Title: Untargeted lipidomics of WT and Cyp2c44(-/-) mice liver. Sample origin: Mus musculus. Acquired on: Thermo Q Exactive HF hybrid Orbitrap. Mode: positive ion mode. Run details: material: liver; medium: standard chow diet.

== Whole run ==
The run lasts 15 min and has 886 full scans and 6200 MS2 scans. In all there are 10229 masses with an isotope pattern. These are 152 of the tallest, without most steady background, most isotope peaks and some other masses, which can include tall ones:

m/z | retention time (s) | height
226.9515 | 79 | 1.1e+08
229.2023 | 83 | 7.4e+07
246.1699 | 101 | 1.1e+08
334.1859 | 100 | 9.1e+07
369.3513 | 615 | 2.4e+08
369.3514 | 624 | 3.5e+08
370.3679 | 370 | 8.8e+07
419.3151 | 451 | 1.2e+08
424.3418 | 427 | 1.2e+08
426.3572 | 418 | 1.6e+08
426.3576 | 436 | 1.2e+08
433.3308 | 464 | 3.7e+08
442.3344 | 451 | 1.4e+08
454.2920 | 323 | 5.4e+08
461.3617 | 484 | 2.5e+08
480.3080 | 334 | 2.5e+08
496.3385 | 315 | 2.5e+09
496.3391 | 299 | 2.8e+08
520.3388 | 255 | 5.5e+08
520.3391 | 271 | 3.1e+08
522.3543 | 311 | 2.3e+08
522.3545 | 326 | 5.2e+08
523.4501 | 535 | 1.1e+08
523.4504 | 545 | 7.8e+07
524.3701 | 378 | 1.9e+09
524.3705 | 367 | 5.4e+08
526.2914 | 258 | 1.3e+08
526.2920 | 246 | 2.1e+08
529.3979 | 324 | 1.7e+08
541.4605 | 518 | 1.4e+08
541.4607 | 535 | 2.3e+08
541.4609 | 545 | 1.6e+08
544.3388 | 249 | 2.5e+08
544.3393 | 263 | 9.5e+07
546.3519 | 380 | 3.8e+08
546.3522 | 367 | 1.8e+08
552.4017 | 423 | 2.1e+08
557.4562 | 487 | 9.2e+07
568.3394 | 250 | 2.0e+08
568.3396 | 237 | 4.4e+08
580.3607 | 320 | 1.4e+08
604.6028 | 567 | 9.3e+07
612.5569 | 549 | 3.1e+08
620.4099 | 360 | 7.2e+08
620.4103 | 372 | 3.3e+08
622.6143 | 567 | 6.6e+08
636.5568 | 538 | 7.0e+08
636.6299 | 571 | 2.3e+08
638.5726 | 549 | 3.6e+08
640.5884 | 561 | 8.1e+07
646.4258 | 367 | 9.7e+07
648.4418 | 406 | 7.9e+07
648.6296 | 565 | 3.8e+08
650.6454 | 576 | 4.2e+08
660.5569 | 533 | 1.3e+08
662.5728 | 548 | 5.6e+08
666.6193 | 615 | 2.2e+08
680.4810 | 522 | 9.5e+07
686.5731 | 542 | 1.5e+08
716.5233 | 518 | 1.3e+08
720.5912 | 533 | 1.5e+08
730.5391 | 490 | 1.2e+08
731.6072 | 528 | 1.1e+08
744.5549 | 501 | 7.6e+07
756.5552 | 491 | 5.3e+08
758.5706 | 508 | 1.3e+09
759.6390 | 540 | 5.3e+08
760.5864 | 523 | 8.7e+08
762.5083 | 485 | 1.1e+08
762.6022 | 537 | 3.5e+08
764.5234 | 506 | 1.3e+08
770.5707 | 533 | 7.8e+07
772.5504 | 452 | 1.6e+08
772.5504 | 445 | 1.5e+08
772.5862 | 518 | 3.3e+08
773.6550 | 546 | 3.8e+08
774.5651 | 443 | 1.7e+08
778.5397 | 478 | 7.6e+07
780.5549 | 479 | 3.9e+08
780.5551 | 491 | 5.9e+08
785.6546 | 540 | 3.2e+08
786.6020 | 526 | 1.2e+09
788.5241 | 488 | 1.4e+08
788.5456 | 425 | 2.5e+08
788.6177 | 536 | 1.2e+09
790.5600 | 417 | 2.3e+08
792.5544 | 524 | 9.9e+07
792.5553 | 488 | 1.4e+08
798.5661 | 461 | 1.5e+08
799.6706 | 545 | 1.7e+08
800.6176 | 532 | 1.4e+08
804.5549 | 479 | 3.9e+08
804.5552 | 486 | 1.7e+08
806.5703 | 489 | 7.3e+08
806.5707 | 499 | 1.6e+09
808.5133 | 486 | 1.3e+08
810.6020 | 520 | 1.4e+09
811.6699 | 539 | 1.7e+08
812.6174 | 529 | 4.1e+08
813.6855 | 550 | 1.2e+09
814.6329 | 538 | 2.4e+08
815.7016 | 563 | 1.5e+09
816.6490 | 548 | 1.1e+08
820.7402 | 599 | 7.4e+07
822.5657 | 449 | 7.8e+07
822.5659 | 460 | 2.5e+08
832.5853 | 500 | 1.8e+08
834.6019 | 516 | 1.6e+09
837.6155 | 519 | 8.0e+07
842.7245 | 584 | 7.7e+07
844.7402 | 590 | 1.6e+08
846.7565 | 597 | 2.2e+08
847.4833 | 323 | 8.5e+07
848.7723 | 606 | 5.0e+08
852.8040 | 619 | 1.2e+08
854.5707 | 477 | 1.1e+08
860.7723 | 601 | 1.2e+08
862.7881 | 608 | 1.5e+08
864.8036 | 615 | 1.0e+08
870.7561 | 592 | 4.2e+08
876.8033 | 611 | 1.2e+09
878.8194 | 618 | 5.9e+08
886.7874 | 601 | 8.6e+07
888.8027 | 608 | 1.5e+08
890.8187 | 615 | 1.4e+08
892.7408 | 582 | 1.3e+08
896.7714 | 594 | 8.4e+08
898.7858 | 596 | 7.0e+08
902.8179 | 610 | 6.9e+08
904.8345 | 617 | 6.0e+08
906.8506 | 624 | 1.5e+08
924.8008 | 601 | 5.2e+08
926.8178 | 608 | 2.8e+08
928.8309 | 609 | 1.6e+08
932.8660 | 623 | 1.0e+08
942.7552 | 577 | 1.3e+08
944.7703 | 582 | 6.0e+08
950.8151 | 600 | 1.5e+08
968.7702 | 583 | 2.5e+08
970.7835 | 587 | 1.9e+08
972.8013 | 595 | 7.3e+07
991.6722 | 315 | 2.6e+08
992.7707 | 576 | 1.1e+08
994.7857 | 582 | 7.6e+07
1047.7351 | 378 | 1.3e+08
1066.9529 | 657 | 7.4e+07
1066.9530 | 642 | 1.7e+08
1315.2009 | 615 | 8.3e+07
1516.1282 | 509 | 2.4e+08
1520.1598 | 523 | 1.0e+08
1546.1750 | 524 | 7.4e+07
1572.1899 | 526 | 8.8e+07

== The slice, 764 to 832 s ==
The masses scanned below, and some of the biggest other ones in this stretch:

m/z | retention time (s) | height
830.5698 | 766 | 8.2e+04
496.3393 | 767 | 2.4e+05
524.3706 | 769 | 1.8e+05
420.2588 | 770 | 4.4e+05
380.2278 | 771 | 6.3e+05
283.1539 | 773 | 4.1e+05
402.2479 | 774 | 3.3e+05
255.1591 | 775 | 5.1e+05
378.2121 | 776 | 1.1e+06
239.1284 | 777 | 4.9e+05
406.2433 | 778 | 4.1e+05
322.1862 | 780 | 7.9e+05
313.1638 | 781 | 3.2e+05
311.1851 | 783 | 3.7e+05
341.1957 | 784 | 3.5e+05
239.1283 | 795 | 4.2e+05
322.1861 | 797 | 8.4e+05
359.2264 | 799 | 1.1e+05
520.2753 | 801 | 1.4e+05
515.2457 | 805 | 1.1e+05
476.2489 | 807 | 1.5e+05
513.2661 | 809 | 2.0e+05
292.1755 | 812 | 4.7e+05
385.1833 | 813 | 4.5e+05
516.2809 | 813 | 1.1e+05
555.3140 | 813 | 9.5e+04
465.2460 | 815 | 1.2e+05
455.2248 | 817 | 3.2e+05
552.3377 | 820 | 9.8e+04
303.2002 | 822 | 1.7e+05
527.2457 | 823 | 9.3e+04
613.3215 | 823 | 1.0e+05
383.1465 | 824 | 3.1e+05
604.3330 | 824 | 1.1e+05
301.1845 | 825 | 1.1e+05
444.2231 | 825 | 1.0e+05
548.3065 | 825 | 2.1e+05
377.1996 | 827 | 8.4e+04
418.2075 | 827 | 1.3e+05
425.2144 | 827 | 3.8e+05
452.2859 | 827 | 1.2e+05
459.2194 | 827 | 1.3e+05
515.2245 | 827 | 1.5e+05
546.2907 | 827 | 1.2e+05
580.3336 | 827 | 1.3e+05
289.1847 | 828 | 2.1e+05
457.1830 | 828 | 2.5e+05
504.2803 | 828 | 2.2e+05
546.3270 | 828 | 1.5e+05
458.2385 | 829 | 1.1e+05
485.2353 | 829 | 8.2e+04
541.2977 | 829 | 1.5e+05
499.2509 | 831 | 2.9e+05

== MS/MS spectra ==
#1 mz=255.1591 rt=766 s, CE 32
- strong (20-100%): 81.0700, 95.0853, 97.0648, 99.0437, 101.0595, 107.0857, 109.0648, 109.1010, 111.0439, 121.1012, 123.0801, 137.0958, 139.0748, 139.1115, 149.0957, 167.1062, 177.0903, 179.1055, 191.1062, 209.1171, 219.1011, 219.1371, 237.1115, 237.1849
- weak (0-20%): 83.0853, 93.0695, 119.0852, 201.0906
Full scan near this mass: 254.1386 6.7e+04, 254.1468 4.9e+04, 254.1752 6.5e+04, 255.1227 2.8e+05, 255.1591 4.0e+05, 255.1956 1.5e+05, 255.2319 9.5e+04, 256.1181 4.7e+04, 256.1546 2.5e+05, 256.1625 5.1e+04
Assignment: Likely formula C14H22O4 ([M+H]+, ion C14H23O4+). The spectrum may be mixed.
Peak assignments:
  81.0700 = C6H9+
  83.0853 = C6H11+
  93.0695 = C7H9+
  95.0853 = C7H11+
  97.0648 = C6H9O+
  99.0437 = C5H7O2+
  101.0595 = C5H9O2+
  107.0857 = C8H11+
  109.0648 = C7H9O+
  109.1010 = C8H13+
  111.0439 = C6H7O2+
  119.0852 = C9H11+
  137.0958 = C9H13O+
  139.0748 = C8H11O2+
  139.1115 = C9H15O+
  149.0957 = C10H13O+
  167.1062 = C10H15O2+ (C4H8O2 lost)
  177.0903 = C11H13O2+
  179.1055 = C11H15O2+ (C3H8O2 lost)
  191.1062 = C12H15O2+
  209.1171 = C12H17O3+ (C2H6O lost)
  219.1371 = C14H19O2+ (2 H2O lost)

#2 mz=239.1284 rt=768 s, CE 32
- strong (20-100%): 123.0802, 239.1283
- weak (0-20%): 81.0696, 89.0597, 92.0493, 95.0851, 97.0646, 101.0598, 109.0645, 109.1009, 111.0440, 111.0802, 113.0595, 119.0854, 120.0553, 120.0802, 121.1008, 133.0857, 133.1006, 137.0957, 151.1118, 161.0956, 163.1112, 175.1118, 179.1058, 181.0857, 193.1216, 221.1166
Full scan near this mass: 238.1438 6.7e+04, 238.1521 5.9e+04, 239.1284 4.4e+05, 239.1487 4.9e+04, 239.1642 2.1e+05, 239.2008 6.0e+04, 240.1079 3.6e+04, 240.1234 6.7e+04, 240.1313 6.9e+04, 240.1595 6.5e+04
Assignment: Losses from the precursor: H2O to 221.1166, CH2O2 to 193.1216, C2H4O2 to 179.1058, CH2O2 + H2O to 175.1118. Small ions: 133.1006 C10H13+, 120.0802 C8H10N+, 119.0854 C9H11+, 109.1009 C8H13+, 95.0851 C7H11+, 92.0493 C6H6N+, 89.0597 C4H9O2+, 81.0696 C6H9+. Often a marker: 120.0802 (phenylalanine immonium), 89.0597 (polyethylene glycol unit); isomers are possible.

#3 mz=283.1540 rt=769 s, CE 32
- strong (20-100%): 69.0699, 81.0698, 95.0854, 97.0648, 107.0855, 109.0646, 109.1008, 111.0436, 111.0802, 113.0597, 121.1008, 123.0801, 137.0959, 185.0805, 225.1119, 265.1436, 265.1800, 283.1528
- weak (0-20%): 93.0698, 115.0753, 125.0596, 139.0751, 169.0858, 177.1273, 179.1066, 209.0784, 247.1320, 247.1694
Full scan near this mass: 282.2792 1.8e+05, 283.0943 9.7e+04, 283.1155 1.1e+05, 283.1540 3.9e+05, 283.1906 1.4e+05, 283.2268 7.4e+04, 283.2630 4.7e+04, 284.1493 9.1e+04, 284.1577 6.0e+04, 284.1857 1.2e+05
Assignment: Likely formula C15H22O5 ([M+H]+, ion C15H23O5+). The spectrum may be mixed.
Peak assignments:
  69.0699 = C5H9+
  81.0698 = C6H9+
  93.0698 = C7H9+
  95.0854 = C7H11+
  97.0648 = C6H9O+
  107.0855 = C8H11+
  109.0646 = C7H9O+
  109.1008 = C8H13+
  111.0436 = C6H7O2+
  111.0802 = C7H11O+
  113.0597 = C6H9O2+
  115.0753 = C6H11O2+
  125.0596 = C7H9O2+
  137.0959 = C9H13O+
  139.0751 = C8H11O2+
  169.0858 = C9H13O3+
  177.1273 = C12H17O+
  179.1066 = C11H15O2+
  185.0805 = C9H13O4+ (C6H10O lost)
  225.1119 = C12H17O4+ (C3H6O lost)
  247.1320 = C15H19O3+ (2 H2O lost)
  265.1436 = C15H21O4+ (H2O lost)
  283.1528 = C15H23O5+ precursor
Ranked candidates for C15H22O5 [M+H]+:
  artemisinin, CC1CCC2C(C)C(=O)OC3OC4(C)CCC1C32OO4: 0.29
  CC(C=CC1(O)C2(C)COC1(C)CC(O)C2)=CC(=O)O: 0.09
  CC1CCC23OOC(C)(O2)C2OC3(C1)C(C)C(=O)C2C: 0.05
  other: 0.57

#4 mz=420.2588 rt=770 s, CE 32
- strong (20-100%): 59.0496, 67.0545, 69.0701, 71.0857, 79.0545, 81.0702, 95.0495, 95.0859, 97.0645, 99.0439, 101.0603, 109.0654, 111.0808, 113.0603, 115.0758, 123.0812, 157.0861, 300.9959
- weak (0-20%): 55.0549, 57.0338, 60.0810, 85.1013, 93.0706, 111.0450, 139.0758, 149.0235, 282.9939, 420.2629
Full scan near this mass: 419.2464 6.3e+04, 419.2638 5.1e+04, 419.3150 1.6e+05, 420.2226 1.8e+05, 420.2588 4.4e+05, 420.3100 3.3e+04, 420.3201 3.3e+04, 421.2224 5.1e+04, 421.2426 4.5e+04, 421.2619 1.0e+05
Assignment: Likely formula C20H34O8 ([M+NH4]+, ion C20H38NO8+).
Peak assignments:
  55.0549 = C4H7+
  57.0338 = C3H5O+
  59.0496 = C3H7O+
  67.0545 = C5H7+
  69.0701 = C5H9+
  71.0857 = C5H11+
  79.0545 = C6H7+
  81.0702 = C6H9+
  85.1013 = C6H13+
  93.0706 = C7H9+
  95.0495 = C6H7O+
  95.0859 = C7H11+
  97.0645 = C6H9O+
  99.0439 = C5H7O2+
  101.0603 = C5H9O2+
  109.0654 = C7H9O+
  111.0808 = C7H11O+
  113.0603 = C6H9O2+
  115.0758 = C6H11O2+
  139.0758 = C8H11O2+
  149.0235 = C8H5O3+
  157.0861 = C8H13O3+
  420.2629 = C20H38NO8+ precursor

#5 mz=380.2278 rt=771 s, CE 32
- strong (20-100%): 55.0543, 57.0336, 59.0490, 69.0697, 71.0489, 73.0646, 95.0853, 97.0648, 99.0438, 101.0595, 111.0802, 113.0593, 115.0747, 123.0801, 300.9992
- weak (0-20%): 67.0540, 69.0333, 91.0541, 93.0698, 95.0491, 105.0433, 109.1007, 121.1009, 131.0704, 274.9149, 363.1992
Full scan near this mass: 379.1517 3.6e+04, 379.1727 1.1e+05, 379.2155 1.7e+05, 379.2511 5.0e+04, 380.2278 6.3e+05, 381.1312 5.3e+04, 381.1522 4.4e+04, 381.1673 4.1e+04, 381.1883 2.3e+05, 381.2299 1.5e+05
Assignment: Likely formula C17H30O8 ([M+NH4]+, ion C17H34NO8+).
Peak assignments:
  55.0543 = C4H7+
  57.0336 = C3H5O+
  59.0490 = C3H7O+
  67.0540 = C5H7+
  69.0333 = C4H5O+
  69.0697 = C5H9+
  71.0489 = C4H7O+
  73.0646 = C4H9O+
  91.0541 = C7H7+
  93.0698 = C7H9+
  95.0491 = C6H7O+
  95.0853 = C7H11+
  97.0648 = C6H9O+
  99.0438 = C5H7O2+
  101.0595 = C5H9O2+
  109.1007 = C8H13+
  111.0802 = C7H11O+
  113.0593 = C6H9O2+
  115.0747 = C6H11O2+
  131.0704 = C6H11O3+
  363.1992 = C17H31O8+ (NH3 lost)

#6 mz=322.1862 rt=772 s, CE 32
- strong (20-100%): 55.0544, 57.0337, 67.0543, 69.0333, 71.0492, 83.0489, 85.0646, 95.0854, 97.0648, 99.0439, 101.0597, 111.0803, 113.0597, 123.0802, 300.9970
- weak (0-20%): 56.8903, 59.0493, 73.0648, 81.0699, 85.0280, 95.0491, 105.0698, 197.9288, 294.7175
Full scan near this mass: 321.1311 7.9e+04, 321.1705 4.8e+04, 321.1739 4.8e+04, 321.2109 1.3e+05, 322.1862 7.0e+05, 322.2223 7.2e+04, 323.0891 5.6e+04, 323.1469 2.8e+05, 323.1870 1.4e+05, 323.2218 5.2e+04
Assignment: Likely formula C14H24O7 ([M+NH4]+, ion C14H28NO7+).
Peak assignments:
  55.0544 = C4H7+
  57.0337 = C3H5O+
  59.0493 = C3H7O+
  67.0543 = C5H7+
  69.0333 = C4H5O+
  71.0492 = C4H7O+
  73.0648 = C4H9O+
  81.0699 = C6H9+
  83.0489 = C5H7O+
  85.0280 = C4H5O2+
  85.0646 = C5H9O+
  95.0491 = C6H7O+
  95.0854 = C7H11+
  97.0648 = C6H9O+
  99.0439 = C5H7O2+
  101.0597 = C5H9O2+
  105.0698 = C8H9+
  111.0803 = C7H11O+
  113.0597 = C6H9O2+

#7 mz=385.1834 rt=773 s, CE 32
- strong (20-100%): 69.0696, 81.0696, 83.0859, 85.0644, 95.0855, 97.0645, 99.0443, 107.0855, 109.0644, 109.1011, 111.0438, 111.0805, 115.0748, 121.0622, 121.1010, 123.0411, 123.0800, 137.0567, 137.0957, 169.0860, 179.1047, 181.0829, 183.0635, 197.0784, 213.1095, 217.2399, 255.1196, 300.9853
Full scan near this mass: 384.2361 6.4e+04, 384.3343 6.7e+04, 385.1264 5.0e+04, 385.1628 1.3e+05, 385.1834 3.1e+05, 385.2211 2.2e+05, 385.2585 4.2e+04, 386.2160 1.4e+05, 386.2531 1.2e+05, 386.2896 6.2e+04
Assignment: Small ions: 109.1011 C8H13+, 107.0855 C8H11+, 99.0443 C5H7O2+, 95.0855 C7H11+, 83.0859 C6H11+, 81.0696 C6H9+, 69.0696 C5H9+. Formula candidates: C17H30NaO8+, score 0.17. The spectrum may be mixed.

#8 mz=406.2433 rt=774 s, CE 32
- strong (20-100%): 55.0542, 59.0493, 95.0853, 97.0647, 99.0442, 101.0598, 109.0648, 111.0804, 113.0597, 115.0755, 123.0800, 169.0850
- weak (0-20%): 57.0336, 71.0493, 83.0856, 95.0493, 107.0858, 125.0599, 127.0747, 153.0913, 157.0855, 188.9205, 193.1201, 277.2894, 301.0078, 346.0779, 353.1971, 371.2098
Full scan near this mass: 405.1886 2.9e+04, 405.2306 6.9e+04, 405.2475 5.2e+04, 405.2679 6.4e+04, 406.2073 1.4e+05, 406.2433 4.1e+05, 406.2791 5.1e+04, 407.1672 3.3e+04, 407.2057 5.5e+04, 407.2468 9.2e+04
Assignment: Likely formula C19H32O8 ([M+NH4]+, ion C19H36NO8+).
Peak assignments:
  55.0542 = C4H7+
  57.0336 = C3H5O+
  59.0493 = C3H7O+
  71.0493 = C4H7O+
  83.0856 = C6H11+
  95.0493 = C6H7O+
  95.0853 = C7H11+
  97.0647 = C6H9O+
  99.0442 = C5H7O2+
  101.0598 = C5H9O2+
  107.0858 = C8H11+
  109.0648 = C7H9O+
  111.0804 = C7H11O+
  113.0597 = C6H9O2+
  115.0755 = C6H11O2+
  125.0599 = C7H9O2+
  127.0747 = C7H11O2+
  153.0913 = C9H13O2+
  157.0855 = C8H13O3+
  169.0850 = C9H13O3+
  353.1971 = C19H29O6+ (2 H2O + NH3 lost)

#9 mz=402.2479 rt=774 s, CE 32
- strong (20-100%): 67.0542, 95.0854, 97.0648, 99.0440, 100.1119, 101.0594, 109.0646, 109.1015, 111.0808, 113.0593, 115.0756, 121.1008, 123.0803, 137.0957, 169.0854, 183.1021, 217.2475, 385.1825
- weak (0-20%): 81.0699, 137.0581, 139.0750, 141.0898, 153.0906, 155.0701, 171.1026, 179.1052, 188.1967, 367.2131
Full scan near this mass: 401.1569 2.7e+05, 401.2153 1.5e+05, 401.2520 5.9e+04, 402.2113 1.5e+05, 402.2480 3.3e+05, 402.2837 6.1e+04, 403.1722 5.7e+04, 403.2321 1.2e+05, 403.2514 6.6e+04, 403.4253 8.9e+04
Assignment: Best ion formula, uncertain: C20H36NO7+.
Peak assignments:
  67.0542 = C5H7+
  81.0699 = C6H9+
  95.0854 = C7H11+
  97.0648 = C6H9O+
  99.0440 = C5H7O2+
  101.0594 = C5H9O2+
  109.0646 = C7H9O+
  109.1015 = C8H13+
  111.0808 = C7H11O+
  113.0593 = C6H9O2+
  115.0756 = C6H11O2+
  137.0957 = C9H13O+
  139.0750 = C8H11O2+
  141.0898 = C8H13O2+
  153.0906 = C9H13O2+
  155.0701 = C8H11O3+
  169.0854 = C9H13O3+
  179.1052 = C11H15O2+
  183.1021 = C10H15O3+
  367.2131 = C20H31O6+ (H2O + NH3 lost)

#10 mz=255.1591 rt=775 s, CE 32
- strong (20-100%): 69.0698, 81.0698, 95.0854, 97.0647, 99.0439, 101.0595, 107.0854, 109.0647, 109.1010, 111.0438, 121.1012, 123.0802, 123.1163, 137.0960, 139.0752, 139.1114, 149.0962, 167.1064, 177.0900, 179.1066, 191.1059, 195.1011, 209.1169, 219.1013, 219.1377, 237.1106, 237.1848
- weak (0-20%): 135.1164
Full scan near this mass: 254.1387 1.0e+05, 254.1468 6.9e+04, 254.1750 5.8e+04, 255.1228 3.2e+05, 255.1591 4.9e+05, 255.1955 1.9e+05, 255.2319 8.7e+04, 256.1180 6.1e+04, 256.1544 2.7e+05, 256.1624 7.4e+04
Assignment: Likely formula C14H22O4 ([M+H]+, ion C14H23O4+). The spectrum may be mixed.
Peak assignments:
  69.0698 = C5H9+
  81.0698 = C6H9+
  95.0854 = C7H11+
  97.0647 = C6H9O+
  99.0439 = C5H7O2+
  101.0595 = C5H9O2+
  107.0854 = C8H11+
  109.0647 = C7H9O+
  109.1010 = C8H13+
  111.0438 = C6H7O2+
  135.1164 = C10H15+
  137.0960 = C9H13O+
  139.0752 = C8H11O2+
  139.1114 = C9H15O+
  149.0962 = C10H13O+
  167.1064 = C10H15O2+ (C4H8O2 lost)
  177.0900 = C11H13O2+
  179.1066 = C11H15O2+ (C3H8O2 lost)
  191.1059 = C12H15O2+
  195.1011 = C11H15O3+ (C3H8O lost)
  209.1169 = C12H17O3+ (C2H6O lost)
  219.1377 = C14H19O2+ (2 H2O lost)

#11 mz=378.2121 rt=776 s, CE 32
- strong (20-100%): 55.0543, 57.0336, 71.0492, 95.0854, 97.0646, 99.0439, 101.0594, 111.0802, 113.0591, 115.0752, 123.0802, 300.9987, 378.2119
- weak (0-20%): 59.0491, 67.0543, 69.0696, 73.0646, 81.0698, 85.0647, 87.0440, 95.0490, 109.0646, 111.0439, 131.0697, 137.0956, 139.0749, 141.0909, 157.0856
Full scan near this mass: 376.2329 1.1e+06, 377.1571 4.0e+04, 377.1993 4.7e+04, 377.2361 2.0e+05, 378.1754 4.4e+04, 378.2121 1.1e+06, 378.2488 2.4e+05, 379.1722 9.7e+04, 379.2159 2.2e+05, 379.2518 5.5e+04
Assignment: Likely formula C17H28O8 ([M+NH4]+, ion C17H32NO8+).
Peak assignments:
  55.0543 = C4H7+
  57.0336 = C3H5O+
  59.0491 = C3H7O+
  67.0543 = C5H7+
  69.0696 = C5H9+
  71.0492 = C4H7O+
  73.0646 = C4H9O+
  81.0698 = C6H9+
  85.0647 = C5H9O+
  87.0440 = C4H7O2+
  95.0490 = C6H7O+
  95.0854 = C7H11+
  97.0646 = C6H9O+
  99.0439 = C5H7O2+
  101.0594 = C5H9O2+
  109.0646 = C7H9O+
  111.0439 = C6H7O2+
  111.0802 = C7H11O+
  113.0591 = C6H9O2+
  115.0752 = C6H11O2+
  131.0697 = C6H11O3+
  137.0956 = C9H13O+
  139.0749 = C8H11O2+
  141.0909 = C8H13O2+
  157.0856 = C8H13O3+
  378.2119 = C17H32NO8+ precursor

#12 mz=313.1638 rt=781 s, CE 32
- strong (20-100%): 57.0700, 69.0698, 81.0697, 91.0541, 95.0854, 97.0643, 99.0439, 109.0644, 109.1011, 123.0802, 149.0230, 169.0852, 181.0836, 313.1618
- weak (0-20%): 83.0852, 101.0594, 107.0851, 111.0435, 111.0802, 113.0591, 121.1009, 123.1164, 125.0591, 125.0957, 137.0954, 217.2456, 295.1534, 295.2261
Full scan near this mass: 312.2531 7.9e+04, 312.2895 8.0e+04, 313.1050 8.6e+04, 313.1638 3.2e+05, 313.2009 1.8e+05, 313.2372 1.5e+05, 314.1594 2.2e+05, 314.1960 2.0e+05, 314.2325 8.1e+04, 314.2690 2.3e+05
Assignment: Small ions: 109.1011 C8H13+, 107.0851 C8H11+, 95.0854 C7H11+, 91.0541 C7H7+, 83.0852 C6H11+, 81.0697 C6H9+, 69.0698 C5H9+, 57.0700 C4H9+. Often a marker: 91.0541 (benzyl or tropylium); isomers are possible. The spectrum may be mixed.

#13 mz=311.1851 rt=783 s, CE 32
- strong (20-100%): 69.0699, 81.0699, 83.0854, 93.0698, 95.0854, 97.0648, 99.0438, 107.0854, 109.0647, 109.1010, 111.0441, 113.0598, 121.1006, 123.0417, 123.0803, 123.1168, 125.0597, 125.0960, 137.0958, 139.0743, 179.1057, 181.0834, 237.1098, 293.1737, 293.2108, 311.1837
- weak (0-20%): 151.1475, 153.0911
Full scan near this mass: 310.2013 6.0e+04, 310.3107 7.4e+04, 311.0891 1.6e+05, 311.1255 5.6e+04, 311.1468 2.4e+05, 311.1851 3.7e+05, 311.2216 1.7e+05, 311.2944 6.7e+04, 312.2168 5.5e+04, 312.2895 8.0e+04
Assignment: Best ion formula, uncertain: C17H27O5+. The spectrum may be mixed.
Peak assignments:
  69.0699 = C5H9+
  81.0699 = C6H9+
  83.0854 = C6H11+
  93.0698 = C7H9+
  95.0854 = C7H11+
  97.0648 = C6H9O+
  99.0438 = C5H7O2+
  107.0854 = C8H11+
  109.0647 = C7H9O+
  109.1010 = C8H13+
  111.0441 = C6H7O2+
  113.0598 = C6H9O2+
  125.0597 = C7H9O2+
  125.0960 = C8H13O+
  137.0958 = C9H13O+
  139.0743 = C8H11O2+
  151.1475 = C11H19+
  153.0911 = C9H13O2+
  179.1057 = C11H15O2+
  293.1737 = C17H25O4+ (H2O lost)
  311.1837 = C17H27O5+ precursor

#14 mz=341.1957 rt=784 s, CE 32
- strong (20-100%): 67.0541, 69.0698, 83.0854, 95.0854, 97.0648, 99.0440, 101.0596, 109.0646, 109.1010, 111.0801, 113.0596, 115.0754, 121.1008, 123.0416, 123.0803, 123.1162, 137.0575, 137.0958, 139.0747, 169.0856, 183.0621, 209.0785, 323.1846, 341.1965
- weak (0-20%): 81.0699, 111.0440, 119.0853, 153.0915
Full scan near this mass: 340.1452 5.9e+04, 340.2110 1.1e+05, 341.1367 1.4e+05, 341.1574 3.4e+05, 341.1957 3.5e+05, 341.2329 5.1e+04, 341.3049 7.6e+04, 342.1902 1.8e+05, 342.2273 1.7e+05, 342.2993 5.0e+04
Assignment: Best ion formula, uncertain: C18H29O6+. This ion alone may not settle the call. The spectrum may be mixed.
Peak assignments:
  67.0541 = C5H7+
  69.0698 = C5H9+
  81.0699 = C6H9+
  83.0854 = C6H11+
  95.0854 = C7H11+
  97.0648 = C6H9O+
  99.0440 = C5H7O2+
  101.0596 = C5H9O2+
  109.0646 = C7H9O+
  109.1010 = C8H13+
  111.0440 = C6H7O2+
  111.0801 = C7H11O+
  113.0596 = C6H9O2+
  115.0754 = C6H11O2+
  119.0853 = C9H11+
  137.0958 = C9H13O+
  139.0747 = C8H11O2+
  153.0915 = C9H13O2+
  169.0856 = C9H13O3+
  323.1846 = C18H27O5+ (H2O lost)
  341.1965 = C18H29O6+ precursor

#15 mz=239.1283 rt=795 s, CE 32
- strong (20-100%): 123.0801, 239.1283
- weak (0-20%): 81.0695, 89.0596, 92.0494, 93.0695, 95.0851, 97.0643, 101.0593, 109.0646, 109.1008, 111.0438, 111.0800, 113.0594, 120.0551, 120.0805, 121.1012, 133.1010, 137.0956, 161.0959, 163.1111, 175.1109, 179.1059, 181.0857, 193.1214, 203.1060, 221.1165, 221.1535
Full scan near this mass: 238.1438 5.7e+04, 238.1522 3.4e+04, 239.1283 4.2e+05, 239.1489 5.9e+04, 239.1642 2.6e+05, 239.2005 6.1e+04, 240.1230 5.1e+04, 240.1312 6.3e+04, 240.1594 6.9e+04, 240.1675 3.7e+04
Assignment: Losses from the precursor: CH2O2 to 193.1214, C2H4O2 to 179.1059. Formula candidates: C13H19O4+, score 0.93. Top candidate: [M+H]+ of C13H18O4. Assuming C13H19O4+: fragment formulas: 221.1165 C13H17O3+, 203.1060 C13H15O2+, 193.1214 C12H17O2+, 181.0857 C10H13O3+, 179.1059 C11H15O2+, 175.1109 C12H15O+, 163.1111 C11H15O+, 161.0959 C11H13O+, 137.0956 C9H13O+, 133.1010 C10H13+, 113.0594 C6H9O2+, 111.0800 C7H11O+, 111.0438 C6H7O2+, 109.1008 C8H13+, 109.0646 C7H9O+, 101.0593 C5H9O2+, 97.0643 C6H9O+, 95.0851 C7H11+, 93.0695 C7H9+, 89.0596 C4H9O2+, 81.0695 C6H9+. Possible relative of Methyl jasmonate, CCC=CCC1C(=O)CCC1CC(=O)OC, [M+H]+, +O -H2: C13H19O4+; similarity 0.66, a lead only. The spectrum may be mixed.

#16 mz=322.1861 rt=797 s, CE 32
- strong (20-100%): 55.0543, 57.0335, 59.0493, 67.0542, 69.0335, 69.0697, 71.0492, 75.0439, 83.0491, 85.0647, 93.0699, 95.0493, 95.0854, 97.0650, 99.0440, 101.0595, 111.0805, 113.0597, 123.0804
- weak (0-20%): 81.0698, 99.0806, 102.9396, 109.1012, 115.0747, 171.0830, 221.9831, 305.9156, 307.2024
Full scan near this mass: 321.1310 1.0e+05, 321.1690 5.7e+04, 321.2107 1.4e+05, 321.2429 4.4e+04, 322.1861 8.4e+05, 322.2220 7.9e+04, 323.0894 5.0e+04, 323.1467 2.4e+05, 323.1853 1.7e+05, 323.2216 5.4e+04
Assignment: Likely formula C14H24O7 ([M+NH4]+, ion C14H28NO7+).
Peak assignments:
  55.0543 = C4H7+
  57.0335 = C3H5O+
  59.0493 = C3H7O+
  67.0542 = C5H7+
  69.0335 = C4H5O+
  69.0697 = C5H9+
  71.0492 = C4H7O+
  75.0439 = C3H7O2+
  81.0698 = C6H9+
  83.0491 = C5H7O+
  85.0647 = C5H9O+
  93.0699 = C7H9+
  95.0493 = C6H7O+
  95.0854 = C7H11+
  97.0650 = C6H9O+
  99.0440 = C5H7O2+
  99.0806 = C6H11O+
  101.0595 = C5H9O2+
  109.1012 = C8H13+
  111.0805 = C7H11O+
  113.0597 = C6H9O2+
  115.0747 = C6H11O2+

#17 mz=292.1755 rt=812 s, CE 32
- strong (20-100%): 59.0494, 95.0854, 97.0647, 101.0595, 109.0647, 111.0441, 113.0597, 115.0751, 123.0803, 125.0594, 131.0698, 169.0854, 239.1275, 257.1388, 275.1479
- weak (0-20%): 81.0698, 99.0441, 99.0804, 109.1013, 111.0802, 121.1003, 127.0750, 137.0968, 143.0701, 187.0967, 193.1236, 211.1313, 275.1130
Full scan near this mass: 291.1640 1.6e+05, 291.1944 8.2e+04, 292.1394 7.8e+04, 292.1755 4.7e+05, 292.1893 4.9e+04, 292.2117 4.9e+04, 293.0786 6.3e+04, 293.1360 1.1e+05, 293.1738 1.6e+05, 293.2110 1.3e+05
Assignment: Likely formula C13H22O6 ([M+NH4]+, ion C13H26NO6+).
Peak assignments:
  59.0494 = C3H7O+
  81.0698 = C6H9+
  95.0854 = C7H11+
  97.0647 = C6H9O+
  99.0441 = C5H7O2+
  99.0804 = C6H11O+
  101.0595 = C5H9O2+
  109.0647 = C7H9O+
  109.1013 = C8H13+
  111.0441 = C6H7O2+
  111.0802 = C7H11O+
  113.0597 = C6H9O2+
  115.0751 = C6H11O2+
  125.0594 = C7H9O2+
  127.0750 = C7H11O2+
  131.0698 = C6H11O3+
  137.0968 = C9H13O+
  143.0701 = C7H11O3+
  187.0967 = C9H15O4+
  211.1313 = C12H19O3+
  239.1275 = C13H19O4+ (2 H2O + NH3 lost)
  257.1388 = C13H21O5+ (H2O + NH3 lost)
  275.1479 = C13H23O6+ (NH3 lost)

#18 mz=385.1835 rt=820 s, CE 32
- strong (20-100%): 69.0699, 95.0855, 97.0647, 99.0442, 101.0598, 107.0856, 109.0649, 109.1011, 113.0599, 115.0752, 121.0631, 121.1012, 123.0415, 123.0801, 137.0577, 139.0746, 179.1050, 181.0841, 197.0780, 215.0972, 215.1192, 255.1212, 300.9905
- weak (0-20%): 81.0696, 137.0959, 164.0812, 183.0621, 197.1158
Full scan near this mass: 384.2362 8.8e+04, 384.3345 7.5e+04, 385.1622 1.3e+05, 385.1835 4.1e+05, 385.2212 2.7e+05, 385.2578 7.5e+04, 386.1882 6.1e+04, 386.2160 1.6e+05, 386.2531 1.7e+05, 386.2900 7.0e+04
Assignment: Small ions: 113.0599 C6H9O2+, 109.1011 C8H13+, 107.0856 C8H11+, 99.0442 C5H7O2+, 95.0855 C7H11+, 81.0696 C6H9+, 69.0699 C5H9+. Formula candidates: C17H30NaO8+, score 0.20. The spectrum may be mixed.

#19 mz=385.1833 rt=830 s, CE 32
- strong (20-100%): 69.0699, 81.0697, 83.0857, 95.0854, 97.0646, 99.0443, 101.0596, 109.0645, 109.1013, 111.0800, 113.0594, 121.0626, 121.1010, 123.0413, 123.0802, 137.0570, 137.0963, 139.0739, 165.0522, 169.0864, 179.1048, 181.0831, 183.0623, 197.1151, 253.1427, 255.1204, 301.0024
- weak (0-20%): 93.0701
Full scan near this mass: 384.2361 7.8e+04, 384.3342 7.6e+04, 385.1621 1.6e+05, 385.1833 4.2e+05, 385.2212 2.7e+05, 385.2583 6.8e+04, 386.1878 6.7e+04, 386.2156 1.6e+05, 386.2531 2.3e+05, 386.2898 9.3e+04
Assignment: Small ions: 137.0963 C9H13O+, 109.1013 C8H13+, 99.0443 C5H7O2+, 95.0854 C7H11+, 93.0701 C7H9+, 83.0857 C6H11+, 81.0697 C6H9+, 69.0699 C5H9+. The spectrum may be mixed.

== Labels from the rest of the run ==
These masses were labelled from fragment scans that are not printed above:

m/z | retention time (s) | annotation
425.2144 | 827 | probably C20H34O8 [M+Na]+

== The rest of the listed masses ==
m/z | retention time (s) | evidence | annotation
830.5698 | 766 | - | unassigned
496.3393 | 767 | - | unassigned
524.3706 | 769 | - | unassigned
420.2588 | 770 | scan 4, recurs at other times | probably C20H34O8 [M+NH4]+ (perhaps background, or a peak's tail)
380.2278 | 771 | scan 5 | probably C17H30O8 [M+NH4]+
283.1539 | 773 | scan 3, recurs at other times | probably C15H22O5 [M+H]+ (the spectrum may be mixed) (perhaps background, or a peak's tail)
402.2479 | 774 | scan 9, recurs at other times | tentatively C20H36NO7+ (perhaps background, or a peak's tail)
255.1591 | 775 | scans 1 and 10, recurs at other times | probably C14H22O4 [M+H]+ (the spectrum may be mixed) (perhaps background, or a peak's tail)
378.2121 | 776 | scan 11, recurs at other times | probably C17H28O8 [M+NH4]+ (perhaps background, or a peak's tail)
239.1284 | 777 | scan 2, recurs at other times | unassigned (perhaps background, or a peak's tail)
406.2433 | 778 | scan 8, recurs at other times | probably C19H32O8 [M+NH4]+ (perhaps background, or a peak's tail)
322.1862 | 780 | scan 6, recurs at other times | probably C14H24O7 [M+NH4]+ (perhaps background, or a peak's tail)
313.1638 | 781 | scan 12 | unassigned
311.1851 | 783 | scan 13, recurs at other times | tentatively C17H27O5+ (the spectrum may be mixed) (perhaps background, or a peak's tail)
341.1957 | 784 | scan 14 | tentatively C18H29O6+ (the spectrum may be mixed)
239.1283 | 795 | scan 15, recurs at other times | unassigned (perhaps background, or a peak's tail)
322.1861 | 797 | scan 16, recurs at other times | probably C14H24O7 [M+NH4]+ (perhaps background, or a peak's tail)
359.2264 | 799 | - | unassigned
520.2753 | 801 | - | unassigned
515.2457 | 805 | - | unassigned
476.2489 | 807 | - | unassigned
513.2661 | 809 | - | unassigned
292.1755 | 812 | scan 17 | probably C13H22O6 [M+NH4]+
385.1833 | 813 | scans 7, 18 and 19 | unassigned
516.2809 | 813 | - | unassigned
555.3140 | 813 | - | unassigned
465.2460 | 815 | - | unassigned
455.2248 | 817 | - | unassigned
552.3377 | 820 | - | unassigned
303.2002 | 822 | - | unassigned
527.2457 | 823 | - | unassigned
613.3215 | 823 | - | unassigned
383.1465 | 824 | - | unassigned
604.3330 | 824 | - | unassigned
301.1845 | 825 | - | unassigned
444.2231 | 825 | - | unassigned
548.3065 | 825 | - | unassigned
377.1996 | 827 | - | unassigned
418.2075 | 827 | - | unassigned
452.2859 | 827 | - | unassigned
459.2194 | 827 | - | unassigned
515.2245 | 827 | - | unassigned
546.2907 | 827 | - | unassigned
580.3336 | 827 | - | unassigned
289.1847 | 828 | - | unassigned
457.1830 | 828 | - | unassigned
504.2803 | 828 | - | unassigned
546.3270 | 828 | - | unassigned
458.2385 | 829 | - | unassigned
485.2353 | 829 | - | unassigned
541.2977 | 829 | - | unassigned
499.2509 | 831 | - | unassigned